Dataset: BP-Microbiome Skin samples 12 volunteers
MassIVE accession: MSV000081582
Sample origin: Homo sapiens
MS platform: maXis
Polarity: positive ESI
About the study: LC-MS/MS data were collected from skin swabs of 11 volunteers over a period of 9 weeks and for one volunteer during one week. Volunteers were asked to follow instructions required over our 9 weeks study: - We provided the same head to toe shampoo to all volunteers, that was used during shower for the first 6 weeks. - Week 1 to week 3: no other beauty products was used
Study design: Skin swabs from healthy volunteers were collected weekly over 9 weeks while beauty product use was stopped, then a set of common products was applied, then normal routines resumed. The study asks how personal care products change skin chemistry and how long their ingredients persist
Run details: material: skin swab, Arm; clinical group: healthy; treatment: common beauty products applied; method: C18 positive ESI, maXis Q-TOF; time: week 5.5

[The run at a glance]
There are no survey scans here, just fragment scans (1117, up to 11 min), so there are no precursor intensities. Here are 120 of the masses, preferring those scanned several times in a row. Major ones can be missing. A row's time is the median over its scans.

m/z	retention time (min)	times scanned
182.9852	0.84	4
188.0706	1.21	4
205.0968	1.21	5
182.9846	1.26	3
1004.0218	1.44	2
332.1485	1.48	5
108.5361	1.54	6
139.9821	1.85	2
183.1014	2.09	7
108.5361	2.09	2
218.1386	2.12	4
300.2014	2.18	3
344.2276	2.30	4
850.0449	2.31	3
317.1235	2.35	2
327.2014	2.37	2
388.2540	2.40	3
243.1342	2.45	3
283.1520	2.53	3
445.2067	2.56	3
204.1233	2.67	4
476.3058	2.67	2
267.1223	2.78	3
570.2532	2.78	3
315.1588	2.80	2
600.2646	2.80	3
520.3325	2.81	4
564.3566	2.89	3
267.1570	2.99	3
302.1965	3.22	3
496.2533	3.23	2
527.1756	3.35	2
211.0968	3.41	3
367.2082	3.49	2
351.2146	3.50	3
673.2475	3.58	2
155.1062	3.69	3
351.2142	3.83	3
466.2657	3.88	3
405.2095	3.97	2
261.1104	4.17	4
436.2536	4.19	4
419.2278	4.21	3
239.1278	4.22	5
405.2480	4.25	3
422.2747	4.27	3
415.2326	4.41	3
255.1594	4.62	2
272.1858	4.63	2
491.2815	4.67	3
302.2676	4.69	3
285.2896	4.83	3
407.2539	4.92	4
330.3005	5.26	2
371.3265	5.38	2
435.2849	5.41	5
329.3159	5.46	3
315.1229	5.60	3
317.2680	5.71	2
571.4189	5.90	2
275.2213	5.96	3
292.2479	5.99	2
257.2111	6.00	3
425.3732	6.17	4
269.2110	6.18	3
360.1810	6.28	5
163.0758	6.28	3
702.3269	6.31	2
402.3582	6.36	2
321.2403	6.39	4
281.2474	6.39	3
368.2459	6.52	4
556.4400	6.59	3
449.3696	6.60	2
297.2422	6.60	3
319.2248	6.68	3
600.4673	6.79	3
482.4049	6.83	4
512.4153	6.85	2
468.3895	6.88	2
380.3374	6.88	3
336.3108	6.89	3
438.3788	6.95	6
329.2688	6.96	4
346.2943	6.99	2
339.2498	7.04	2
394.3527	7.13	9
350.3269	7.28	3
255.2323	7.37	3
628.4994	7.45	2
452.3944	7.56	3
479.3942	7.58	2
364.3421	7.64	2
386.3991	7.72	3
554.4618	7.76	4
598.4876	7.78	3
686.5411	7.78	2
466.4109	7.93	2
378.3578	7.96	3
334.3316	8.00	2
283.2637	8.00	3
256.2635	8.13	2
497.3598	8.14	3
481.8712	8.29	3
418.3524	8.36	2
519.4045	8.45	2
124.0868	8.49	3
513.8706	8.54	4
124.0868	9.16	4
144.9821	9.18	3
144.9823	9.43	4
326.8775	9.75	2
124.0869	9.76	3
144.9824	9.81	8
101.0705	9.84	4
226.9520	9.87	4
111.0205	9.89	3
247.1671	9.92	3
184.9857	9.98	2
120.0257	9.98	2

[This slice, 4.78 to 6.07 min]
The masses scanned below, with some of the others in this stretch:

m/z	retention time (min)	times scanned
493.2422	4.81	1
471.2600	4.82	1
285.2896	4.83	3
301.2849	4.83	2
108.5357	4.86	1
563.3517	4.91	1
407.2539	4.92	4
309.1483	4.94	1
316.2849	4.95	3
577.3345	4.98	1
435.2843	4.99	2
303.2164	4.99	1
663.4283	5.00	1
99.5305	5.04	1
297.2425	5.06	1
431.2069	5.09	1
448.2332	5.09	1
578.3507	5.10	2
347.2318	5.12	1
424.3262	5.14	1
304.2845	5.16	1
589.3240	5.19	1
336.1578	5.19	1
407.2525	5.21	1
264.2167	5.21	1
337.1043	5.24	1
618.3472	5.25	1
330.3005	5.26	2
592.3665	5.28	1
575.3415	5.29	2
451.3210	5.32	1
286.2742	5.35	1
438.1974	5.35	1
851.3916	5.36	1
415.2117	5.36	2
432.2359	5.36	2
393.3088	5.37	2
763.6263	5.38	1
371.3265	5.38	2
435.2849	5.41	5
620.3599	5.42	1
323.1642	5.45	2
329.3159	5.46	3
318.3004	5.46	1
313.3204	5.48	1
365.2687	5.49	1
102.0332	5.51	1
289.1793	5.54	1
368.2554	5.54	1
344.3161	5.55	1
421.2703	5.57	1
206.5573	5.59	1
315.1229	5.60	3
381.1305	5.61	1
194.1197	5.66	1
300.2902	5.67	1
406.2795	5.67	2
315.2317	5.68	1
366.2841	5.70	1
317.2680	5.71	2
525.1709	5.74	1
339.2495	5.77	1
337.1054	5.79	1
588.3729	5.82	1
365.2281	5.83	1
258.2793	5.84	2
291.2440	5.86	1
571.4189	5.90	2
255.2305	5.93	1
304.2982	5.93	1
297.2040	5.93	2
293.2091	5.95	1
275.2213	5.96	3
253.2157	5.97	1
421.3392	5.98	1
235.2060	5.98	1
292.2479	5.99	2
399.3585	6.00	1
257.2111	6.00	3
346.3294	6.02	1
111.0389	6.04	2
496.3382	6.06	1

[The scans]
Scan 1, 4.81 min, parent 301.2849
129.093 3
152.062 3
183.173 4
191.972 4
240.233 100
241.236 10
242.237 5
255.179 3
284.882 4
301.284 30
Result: Likely formula C17H36N2O2 ([M+H]+, ion C17H37N2O2+). A better scan would help confirm this.
Structure candidates, most likely first: lauramidopropyl dimethylamine oxide, CCCCCCCCCCCC(=O)NCCC[N+](C)(C)[O-] as [M+H]+ (0.23) | N-[3-(2-aminoethoxy)propyl]dodecanamide, CCCCCCCCCCCC(=O)NCCCOCCN as [M+H]+ (0.06) | 3-(dodecanoylamino)propyl-hydroxy-dimethylazanium, CCCCCCCCCCCC(=O)NCCC[N+](C)(C)O as [M]+ (0.05) | N-[3-(1-hydroxyethylamino)propyl]dodecanamide, CCCCCCCCCCCC(=O)NCCCNC(C)O as [M+H]+ (0.04) | N-[3-(2-hydroxyethylamino)propyl]dodecanamide, CCCCCCCCCCCC(=O)NCCCNCCO as [M+H]+ (0.04) | other (0.58)
Fragment ions: 301.284 = C17H37N2O2+ (precursor) | 240.233 = C15H30NO+ loss of C2H7NO

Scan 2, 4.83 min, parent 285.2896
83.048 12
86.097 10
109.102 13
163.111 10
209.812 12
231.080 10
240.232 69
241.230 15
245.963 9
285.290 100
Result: Likely formula C17H36N2O ([M+H]+, ion C17H37N2O+).
Structure candidates for C17H36N2O [M+H]+, most likely first: N-[3-(Dimethylamino)propyl]dodecanamide, CCCCCCCCCCCC(=O)NCCCN(C)C (0.17) | other (0.83)
Fragment ions: 285.290 = C17H37N2O+ (precursor) | 240.232 = C15H30NO+ loss of C2H7N | 109.102 = C8H13+ | 86.097 = C5H12N+ | 83.048 = C5H7O+

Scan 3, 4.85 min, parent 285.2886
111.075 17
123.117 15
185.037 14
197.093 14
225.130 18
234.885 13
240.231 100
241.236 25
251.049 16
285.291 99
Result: Ion formula C17H37N2O+; adduct and structure open. A better scan would help confirm this.

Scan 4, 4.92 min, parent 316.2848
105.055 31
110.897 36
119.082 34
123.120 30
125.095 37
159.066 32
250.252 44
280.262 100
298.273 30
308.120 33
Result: Ion formula C18H38NO3+; adduct and structure open. Some main peaks are unassigned, so the spectrum may be mixed.

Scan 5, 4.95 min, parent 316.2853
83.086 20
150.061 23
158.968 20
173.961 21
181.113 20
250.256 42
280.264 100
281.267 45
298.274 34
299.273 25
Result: Ion formula C18H38NO3+; adduct and structure open. Some main peaks are unassigned, so the spectrum may be mixed.

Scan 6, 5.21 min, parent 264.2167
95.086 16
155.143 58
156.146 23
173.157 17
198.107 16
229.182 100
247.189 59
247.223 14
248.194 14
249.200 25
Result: Ion formula probably C13H30NO4+.

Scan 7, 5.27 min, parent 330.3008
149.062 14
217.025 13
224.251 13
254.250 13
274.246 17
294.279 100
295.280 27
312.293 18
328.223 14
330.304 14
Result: Ion formula probably C19H40NO3+.

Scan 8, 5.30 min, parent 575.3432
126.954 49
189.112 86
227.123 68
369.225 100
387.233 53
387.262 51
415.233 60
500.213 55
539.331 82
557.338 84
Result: Ion formula C29H51O11+; adduct and structure open. A better scan would help confirm this. Some main peaks are unassigned, so the spectrum may be mixed.

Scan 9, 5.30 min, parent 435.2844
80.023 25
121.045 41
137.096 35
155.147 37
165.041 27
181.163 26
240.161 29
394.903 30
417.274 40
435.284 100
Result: Ion formula probably C24H39N2O5+. A better scan would help confirm this.

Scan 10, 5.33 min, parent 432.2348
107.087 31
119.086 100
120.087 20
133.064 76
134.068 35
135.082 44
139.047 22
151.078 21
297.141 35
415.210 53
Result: Ion formula C24H34NO6+; adduct and structure open. A better scan would help confirm this. Some main peaks are unassigned, so the spectrum may be mixed.

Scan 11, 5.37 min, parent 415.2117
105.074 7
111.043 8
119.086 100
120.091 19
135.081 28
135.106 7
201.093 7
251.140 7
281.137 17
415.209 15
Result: Likely formula C22H32O6 ([M+Na]+, ion C22H32NaO6+).
Structure candidates for C22H32O6 [M+Na]+, most likely first: CC(=O)OCC(=CC(=O)O)CCC1C(C=O)=CC(O)C2C(C)(C)CCCC12C (0.32) | other (0.68)
Fragment ions: 415.209 = C22H32NaO6+ (precursor) | 251.140 = C16H20NaO+ | 135.081 = C9H11O+ | 119.086 = C9H11+ | 111.043 = C6H7O2+

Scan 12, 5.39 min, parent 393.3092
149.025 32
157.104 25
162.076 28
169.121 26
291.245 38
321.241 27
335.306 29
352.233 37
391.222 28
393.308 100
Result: Ion formula C21H42N2NaO3+; adduct and structure open. Another ion of the same compound would help confirm this.

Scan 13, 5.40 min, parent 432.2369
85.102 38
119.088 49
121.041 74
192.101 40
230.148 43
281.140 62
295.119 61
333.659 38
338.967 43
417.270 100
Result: Ion formula C24H34NO6+; adduct and structure open. A better scan would help confirm this.

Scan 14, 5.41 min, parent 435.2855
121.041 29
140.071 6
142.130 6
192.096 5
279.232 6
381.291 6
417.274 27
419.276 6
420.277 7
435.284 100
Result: Ion formula probably C24H39N2O5+.

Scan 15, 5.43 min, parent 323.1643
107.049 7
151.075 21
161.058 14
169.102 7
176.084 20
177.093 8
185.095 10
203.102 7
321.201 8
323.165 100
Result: Ion formula probably C21H23O3+.

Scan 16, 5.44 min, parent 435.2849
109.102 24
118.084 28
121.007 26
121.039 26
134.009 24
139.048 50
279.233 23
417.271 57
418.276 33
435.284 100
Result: Ion formula probably C24H39N2O5+. A better scan would help confirm this.

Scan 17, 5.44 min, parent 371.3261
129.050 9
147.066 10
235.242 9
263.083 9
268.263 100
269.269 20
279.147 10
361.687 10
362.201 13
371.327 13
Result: Ion formula probably C21H43N2O3+. A better scan would help confirm this.
Fragment ions: 371.327 = C21H43N2O3+ (precursor) | 268.263 = C17H34NO+ | 235.242 = C17H31+

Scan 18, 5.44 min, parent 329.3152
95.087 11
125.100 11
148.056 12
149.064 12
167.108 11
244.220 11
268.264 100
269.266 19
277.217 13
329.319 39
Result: Likely formula C19H40N2O2 ([M+H]+, ion C19H41N2O2+).

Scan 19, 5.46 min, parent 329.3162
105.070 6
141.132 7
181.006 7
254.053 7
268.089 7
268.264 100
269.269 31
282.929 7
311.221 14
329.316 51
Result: Ion formula probably C19H41N2O2+.
Structure candidates for C19H40N2O2 [M+H]+, most likely first: N,N-dimethyl-3-(tetradecanoylamino)propan-1-amine oxide, CCCCCCCCCCCCCC(=O)NCCC[N+](C)(C)[O-] (0.14) | other (0.86)
Fragment ions: 329.316 = C19H41N2O2+ (precursor) | 268.264 = C17H34NO+ loss of C2H7NO | 105.070 = C8H9+

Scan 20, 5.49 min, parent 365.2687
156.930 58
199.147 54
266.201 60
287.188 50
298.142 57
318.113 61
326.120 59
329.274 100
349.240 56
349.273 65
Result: Ion formula probably C22H37O4+. Another ion of the same compound would help confirm this. Some main peaks are unassigned, so the spectrum may be mixed.

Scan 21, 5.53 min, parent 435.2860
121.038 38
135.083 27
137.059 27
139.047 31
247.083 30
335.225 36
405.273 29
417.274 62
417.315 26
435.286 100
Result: Ion formula probably C24H39N2O5+. A better scan would help confirm this.
Fragment ions: 435.286 = C24H39N2O5+ (precursor) | 417.274 = C24H37N2O4+ loss of H2O | 405.273 = C23H37N2O4+ loss of CH2O | 137.059 = C8H9O2+

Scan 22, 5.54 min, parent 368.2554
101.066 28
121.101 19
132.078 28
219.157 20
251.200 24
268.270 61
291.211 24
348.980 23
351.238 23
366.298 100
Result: Low-mass fragments fit 121.101 C9H13+.

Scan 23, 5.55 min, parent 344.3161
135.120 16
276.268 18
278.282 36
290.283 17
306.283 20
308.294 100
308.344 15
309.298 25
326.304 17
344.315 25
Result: Ion formula C20H42NO3+; adduct and structure open.
Fragment ions: 344.315 = C20H42NO3+ (precursor) | 326.304 = C20H40NO2+ loss of H2O | 308.294 = C20H38NO+ loss of 2 H2O | 290.283 = C20H36N+ loss of 3 H2O | 278.282 = C19H36N+ | 276.268 = C19H34N+

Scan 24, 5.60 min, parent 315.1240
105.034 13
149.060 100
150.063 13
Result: [M+H]+ of C18H18O5, probably Diethylene glycol dibenzoate, O=C(OCCOCCOC(=O)c1ccccc1)c1ccccc1.
Structure candidates for C18H18O5 [M+H]+, most likely first: Diethylene glycol dibenzoate, O=C(OCCOCCOC(=O)c1ccccc1)c1ccccc1 (0.84) | other (0.16)
Fragment ions: 149.060 = C9H9O2+ | 105.034 = C7H5O+ benzoyl

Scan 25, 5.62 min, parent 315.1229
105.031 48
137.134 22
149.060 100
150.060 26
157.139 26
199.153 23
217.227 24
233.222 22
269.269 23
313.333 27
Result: Tentatively Diethylene glycol dibenzoate, O=C(OCCOCCOC(=O)c1ccccc1)c1ccccc1 or a related isomer (C18H18O5, [M+H]+). Some main peaks are unassigned, so the spectrum may be mixed.

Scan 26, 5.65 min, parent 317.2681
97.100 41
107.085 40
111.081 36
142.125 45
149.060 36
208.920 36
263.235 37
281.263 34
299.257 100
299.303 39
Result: Ion formula probably C18H37O4+. Some main peaks are unassigned, so the spectrum may be mixed.

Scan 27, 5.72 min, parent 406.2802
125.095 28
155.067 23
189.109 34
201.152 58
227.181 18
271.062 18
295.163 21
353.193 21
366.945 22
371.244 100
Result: Ion formula C20H40NO7+; adduct and structure open. A better scan would help confirm this.

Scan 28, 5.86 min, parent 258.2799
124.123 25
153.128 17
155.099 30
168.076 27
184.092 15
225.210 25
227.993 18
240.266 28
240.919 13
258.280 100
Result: Ion formula probably C16H36NO+. A better scan would help confirm this.

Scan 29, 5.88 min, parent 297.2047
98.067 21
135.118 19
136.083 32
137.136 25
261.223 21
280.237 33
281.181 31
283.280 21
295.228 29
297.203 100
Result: Ion formula C15H30NaO4+; adduct and structure open. Another ion of the same compound would help confirm this. Some main peaks are unassigned, so the spectrum may be mixed.

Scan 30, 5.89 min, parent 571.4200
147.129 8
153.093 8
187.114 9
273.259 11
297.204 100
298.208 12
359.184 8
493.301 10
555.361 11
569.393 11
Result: A weak lead: MG 12:0, C15H30O4, [2M+Na]+. Another ion of the same compound would help confirm this.
Fragment ions: 273.259 = C20H33+

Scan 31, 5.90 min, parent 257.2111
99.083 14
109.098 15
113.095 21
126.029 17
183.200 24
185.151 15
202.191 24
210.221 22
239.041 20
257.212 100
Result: Ion formula probably C15H29O3+. A better scan would help confirm this.

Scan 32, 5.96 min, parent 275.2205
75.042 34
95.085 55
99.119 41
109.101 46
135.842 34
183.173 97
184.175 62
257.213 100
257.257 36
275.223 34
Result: Comes out with scan 30, and together they fit one molecule, C15H30O4, as [2M+Na]+ there and [M+H]+ here. A weak lead: MG 12:0, C15H30O4, [M+H]+. Some main peaks are unassigned, so the spectrum may be mixed.

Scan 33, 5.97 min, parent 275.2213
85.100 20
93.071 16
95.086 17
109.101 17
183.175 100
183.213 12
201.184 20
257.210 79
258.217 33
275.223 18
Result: Appears at about the same time as scan 30, and together they fit one molecule, C15H30O4, as [2M+Na]+ there and [M+H]+ here. That would make the ion C15H31O4+.
Fragment ions: 275.223 = C15H31O4+ (precursor) | 257.210 = C15H29O3+ loss of H2O | 201.184 = C12H25O2+ loss of C3H6O2 | 183.175 = C12H23O+ loss of C3H8O3 | 109.101 = C8H13+ | 95.086 = C7H11+ | 93.071 = C7H9+ | 85.100 = C6H13+

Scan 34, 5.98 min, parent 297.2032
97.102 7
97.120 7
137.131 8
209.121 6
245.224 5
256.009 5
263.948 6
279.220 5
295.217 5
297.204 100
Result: Elutes with scan 30, and the two masses fit one molecule, C15H30O4, as [2M+Na]+ there and [M+Na]+ here. The ion is then C15H30NaO4+.

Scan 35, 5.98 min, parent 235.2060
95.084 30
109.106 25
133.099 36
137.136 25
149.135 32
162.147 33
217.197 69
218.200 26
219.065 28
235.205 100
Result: Ion formula probably C16H27O+.

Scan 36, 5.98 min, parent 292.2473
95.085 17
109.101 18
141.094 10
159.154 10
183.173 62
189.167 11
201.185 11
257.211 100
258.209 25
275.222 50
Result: A weak lead: MG 12:0, C15H30O4, [M+NH4]+.
Fragment ions: 275.222 = C15H31O4+ loss of NH3 | 257.211 = C15H29O3+ loss of H2O + NH3 | 201.185 = C12H25O2+ loss of C3H9NO2 | 183.173 = C12H23O+ | 109.101 = C8H13+ | 95.085 = C7H11+

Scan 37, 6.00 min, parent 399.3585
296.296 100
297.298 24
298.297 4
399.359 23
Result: [M+H]+ of C23H46N2O3; probably pendecamaine, CCCCCCCCCCCCCCCC(=O)NCCC[N+](C)(C)CC(=O)[O-] or a near isomer. A better scan would help confirm this.
Fragment ions: 296.296 = C19H38NO+

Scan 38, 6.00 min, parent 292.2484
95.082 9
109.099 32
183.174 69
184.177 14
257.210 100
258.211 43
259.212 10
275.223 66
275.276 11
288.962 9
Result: A weak lead: MG 12:0, C15H30O4, [M+NH4]+.
Fragment ions: 275.223 = C15H31O4+ loss of NH3 | 257.210 = C15H29O3+ loss of H2O + NH3 | 183.174 = C12H23O+

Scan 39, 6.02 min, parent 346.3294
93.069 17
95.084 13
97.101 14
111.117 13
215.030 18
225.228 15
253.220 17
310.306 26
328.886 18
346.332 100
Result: Ion formula probably C20H44NO3+. A better scan would help confirm this.

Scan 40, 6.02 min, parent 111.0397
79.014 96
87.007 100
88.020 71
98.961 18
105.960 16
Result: Mass differences fit CH4O to 79.014.

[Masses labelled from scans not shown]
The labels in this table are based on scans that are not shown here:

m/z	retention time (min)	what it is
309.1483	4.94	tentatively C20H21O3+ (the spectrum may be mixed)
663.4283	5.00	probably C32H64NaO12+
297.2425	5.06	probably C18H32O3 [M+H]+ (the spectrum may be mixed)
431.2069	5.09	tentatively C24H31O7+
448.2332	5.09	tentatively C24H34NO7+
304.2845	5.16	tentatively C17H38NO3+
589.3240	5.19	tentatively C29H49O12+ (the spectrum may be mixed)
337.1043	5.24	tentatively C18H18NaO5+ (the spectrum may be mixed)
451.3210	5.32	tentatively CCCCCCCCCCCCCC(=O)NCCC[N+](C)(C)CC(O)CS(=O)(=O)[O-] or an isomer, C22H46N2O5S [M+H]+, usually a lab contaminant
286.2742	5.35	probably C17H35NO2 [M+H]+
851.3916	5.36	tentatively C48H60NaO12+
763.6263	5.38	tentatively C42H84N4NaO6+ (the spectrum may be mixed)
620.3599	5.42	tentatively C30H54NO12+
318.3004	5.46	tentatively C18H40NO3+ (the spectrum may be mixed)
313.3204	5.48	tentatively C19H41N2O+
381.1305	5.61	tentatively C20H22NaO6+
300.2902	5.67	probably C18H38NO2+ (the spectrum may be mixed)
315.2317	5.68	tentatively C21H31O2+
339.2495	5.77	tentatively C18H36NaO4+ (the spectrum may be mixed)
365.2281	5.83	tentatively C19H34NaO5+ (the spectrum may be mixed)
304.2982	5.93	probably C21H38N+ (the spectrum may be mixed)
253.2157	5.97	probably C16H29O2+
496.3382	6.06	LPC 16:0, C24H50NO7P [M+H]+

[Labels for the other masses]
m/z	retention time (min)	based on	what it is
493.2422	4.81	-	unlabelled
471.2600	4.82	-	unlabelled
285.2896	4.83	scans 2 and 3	probably C17H36N2O [M+H]+
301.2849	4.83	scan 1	probably C17H36N2O2 [M+H]+
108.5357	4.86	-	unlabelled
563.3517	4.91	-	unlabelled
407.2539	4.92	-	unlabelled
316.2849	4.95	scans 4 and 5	probably C18H38NO3+ (the spectrum may be mixed)
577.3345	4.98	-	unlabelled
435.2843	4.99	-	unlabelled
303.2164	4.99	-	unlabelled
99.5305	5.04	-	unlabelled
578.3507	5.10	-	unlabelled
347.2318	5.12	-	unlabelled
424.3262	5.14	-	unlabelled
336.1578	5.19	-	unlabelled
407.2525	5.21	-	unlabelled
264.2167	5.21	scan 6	tentatively C13H30NO4+
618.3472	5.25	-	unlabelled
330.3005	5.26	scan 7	tentatively C19H40NO3+
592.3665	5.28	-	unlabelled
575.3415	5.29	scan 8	probably C29H51O11+ (the spectrum may be mixed)
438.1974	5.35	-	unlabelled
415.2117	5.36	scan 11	probably C22H32O6 [M+Na]+
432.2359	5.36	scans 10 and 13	probably C24H34NO6+ (the spectrum may be mixed)
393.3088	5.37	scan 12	probably C21H42N2NaO3+
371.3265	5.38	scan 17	tentatively C21H43N2O3+
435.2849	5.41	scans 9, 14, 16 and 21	tentatively C24H39N2O5+
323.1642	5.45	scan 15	tentatively C21H23O3+
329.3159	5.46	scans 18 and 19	probably C19H40N2O2 [M+H]+
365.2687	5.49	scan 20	tentatively C22H37O4+ (the spectrum may be mixed)
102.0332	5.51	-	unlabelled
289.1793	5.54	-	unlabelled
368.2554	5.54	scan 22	unlabelled
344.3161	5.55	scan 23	C20H42NO3+
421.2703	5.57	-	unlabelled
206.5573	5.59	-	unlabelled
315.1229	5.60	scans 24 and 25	likely Diethylene glycol dibenzoate, C18H18O5 [M+H]+, usually a lab contaminant
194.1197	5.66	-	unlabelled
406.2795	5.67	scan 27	probably C20H40NO7+
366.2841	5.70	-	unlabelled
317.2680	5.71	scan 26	tentatively C18H37O4+ (the spectrum may be mixed)
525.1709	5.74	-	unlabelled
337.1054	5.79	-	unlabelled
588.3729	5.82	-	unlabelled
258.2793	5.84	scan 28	tentatively C16H36NO+
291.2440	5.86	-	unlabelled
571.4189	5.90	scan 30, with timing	probably [2M+Na]+ of the molecule that gives 275.2213 (tentatively MG 12:0)
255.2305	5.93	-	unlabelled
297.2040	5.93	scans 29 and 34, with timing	probably [M+Na]+ of the molecule that gives 275.2213 (tentatively MG 12:0)
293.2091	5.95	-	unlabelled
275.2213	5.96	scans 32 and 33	tentatively MG 12:0, C15H30O4 [M+H]+ (the spectrum may be mixed)
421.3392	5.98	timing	probably [M+Na]+ of the molecule that gives 399.3585 (likely pendecamaine or an isomer), usually a lab contaminant
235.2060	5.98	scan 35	tentatively C16H27O+
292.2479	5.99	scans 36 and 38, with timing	probably [M+NH4]+ of the molecule that gives 275.2213 (tentatively MG 12:0)
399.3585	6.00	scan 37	likely pendecamaine or an isomer, C23H46N2O3 [M+H]+, usually a lab contaminant
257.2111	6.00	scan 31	tentatively C15H29O3+
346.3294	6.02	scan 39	tentatively C20H44NO3+
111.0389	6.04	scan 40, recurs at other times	unlabelled (perhaps background, or a peak's tail)

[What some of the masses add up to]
- At 5.96 min, 4 masses probably come from one molecule, tentatively MG 12:0 (C15H30O4): 275.2213 [M+H]+, 297.2040 [M+Na]+, 292.2479 [M+NH4]+ and 571.4189 [2M+Na]+.
- At 6.00 min, 2 masses probably come from one molecule, likely pendecamaine or an isomer (C23H46N2O3), usually a lab contaminant: 399.3585 [M+H]+ and 421.3392 [M+Na]+.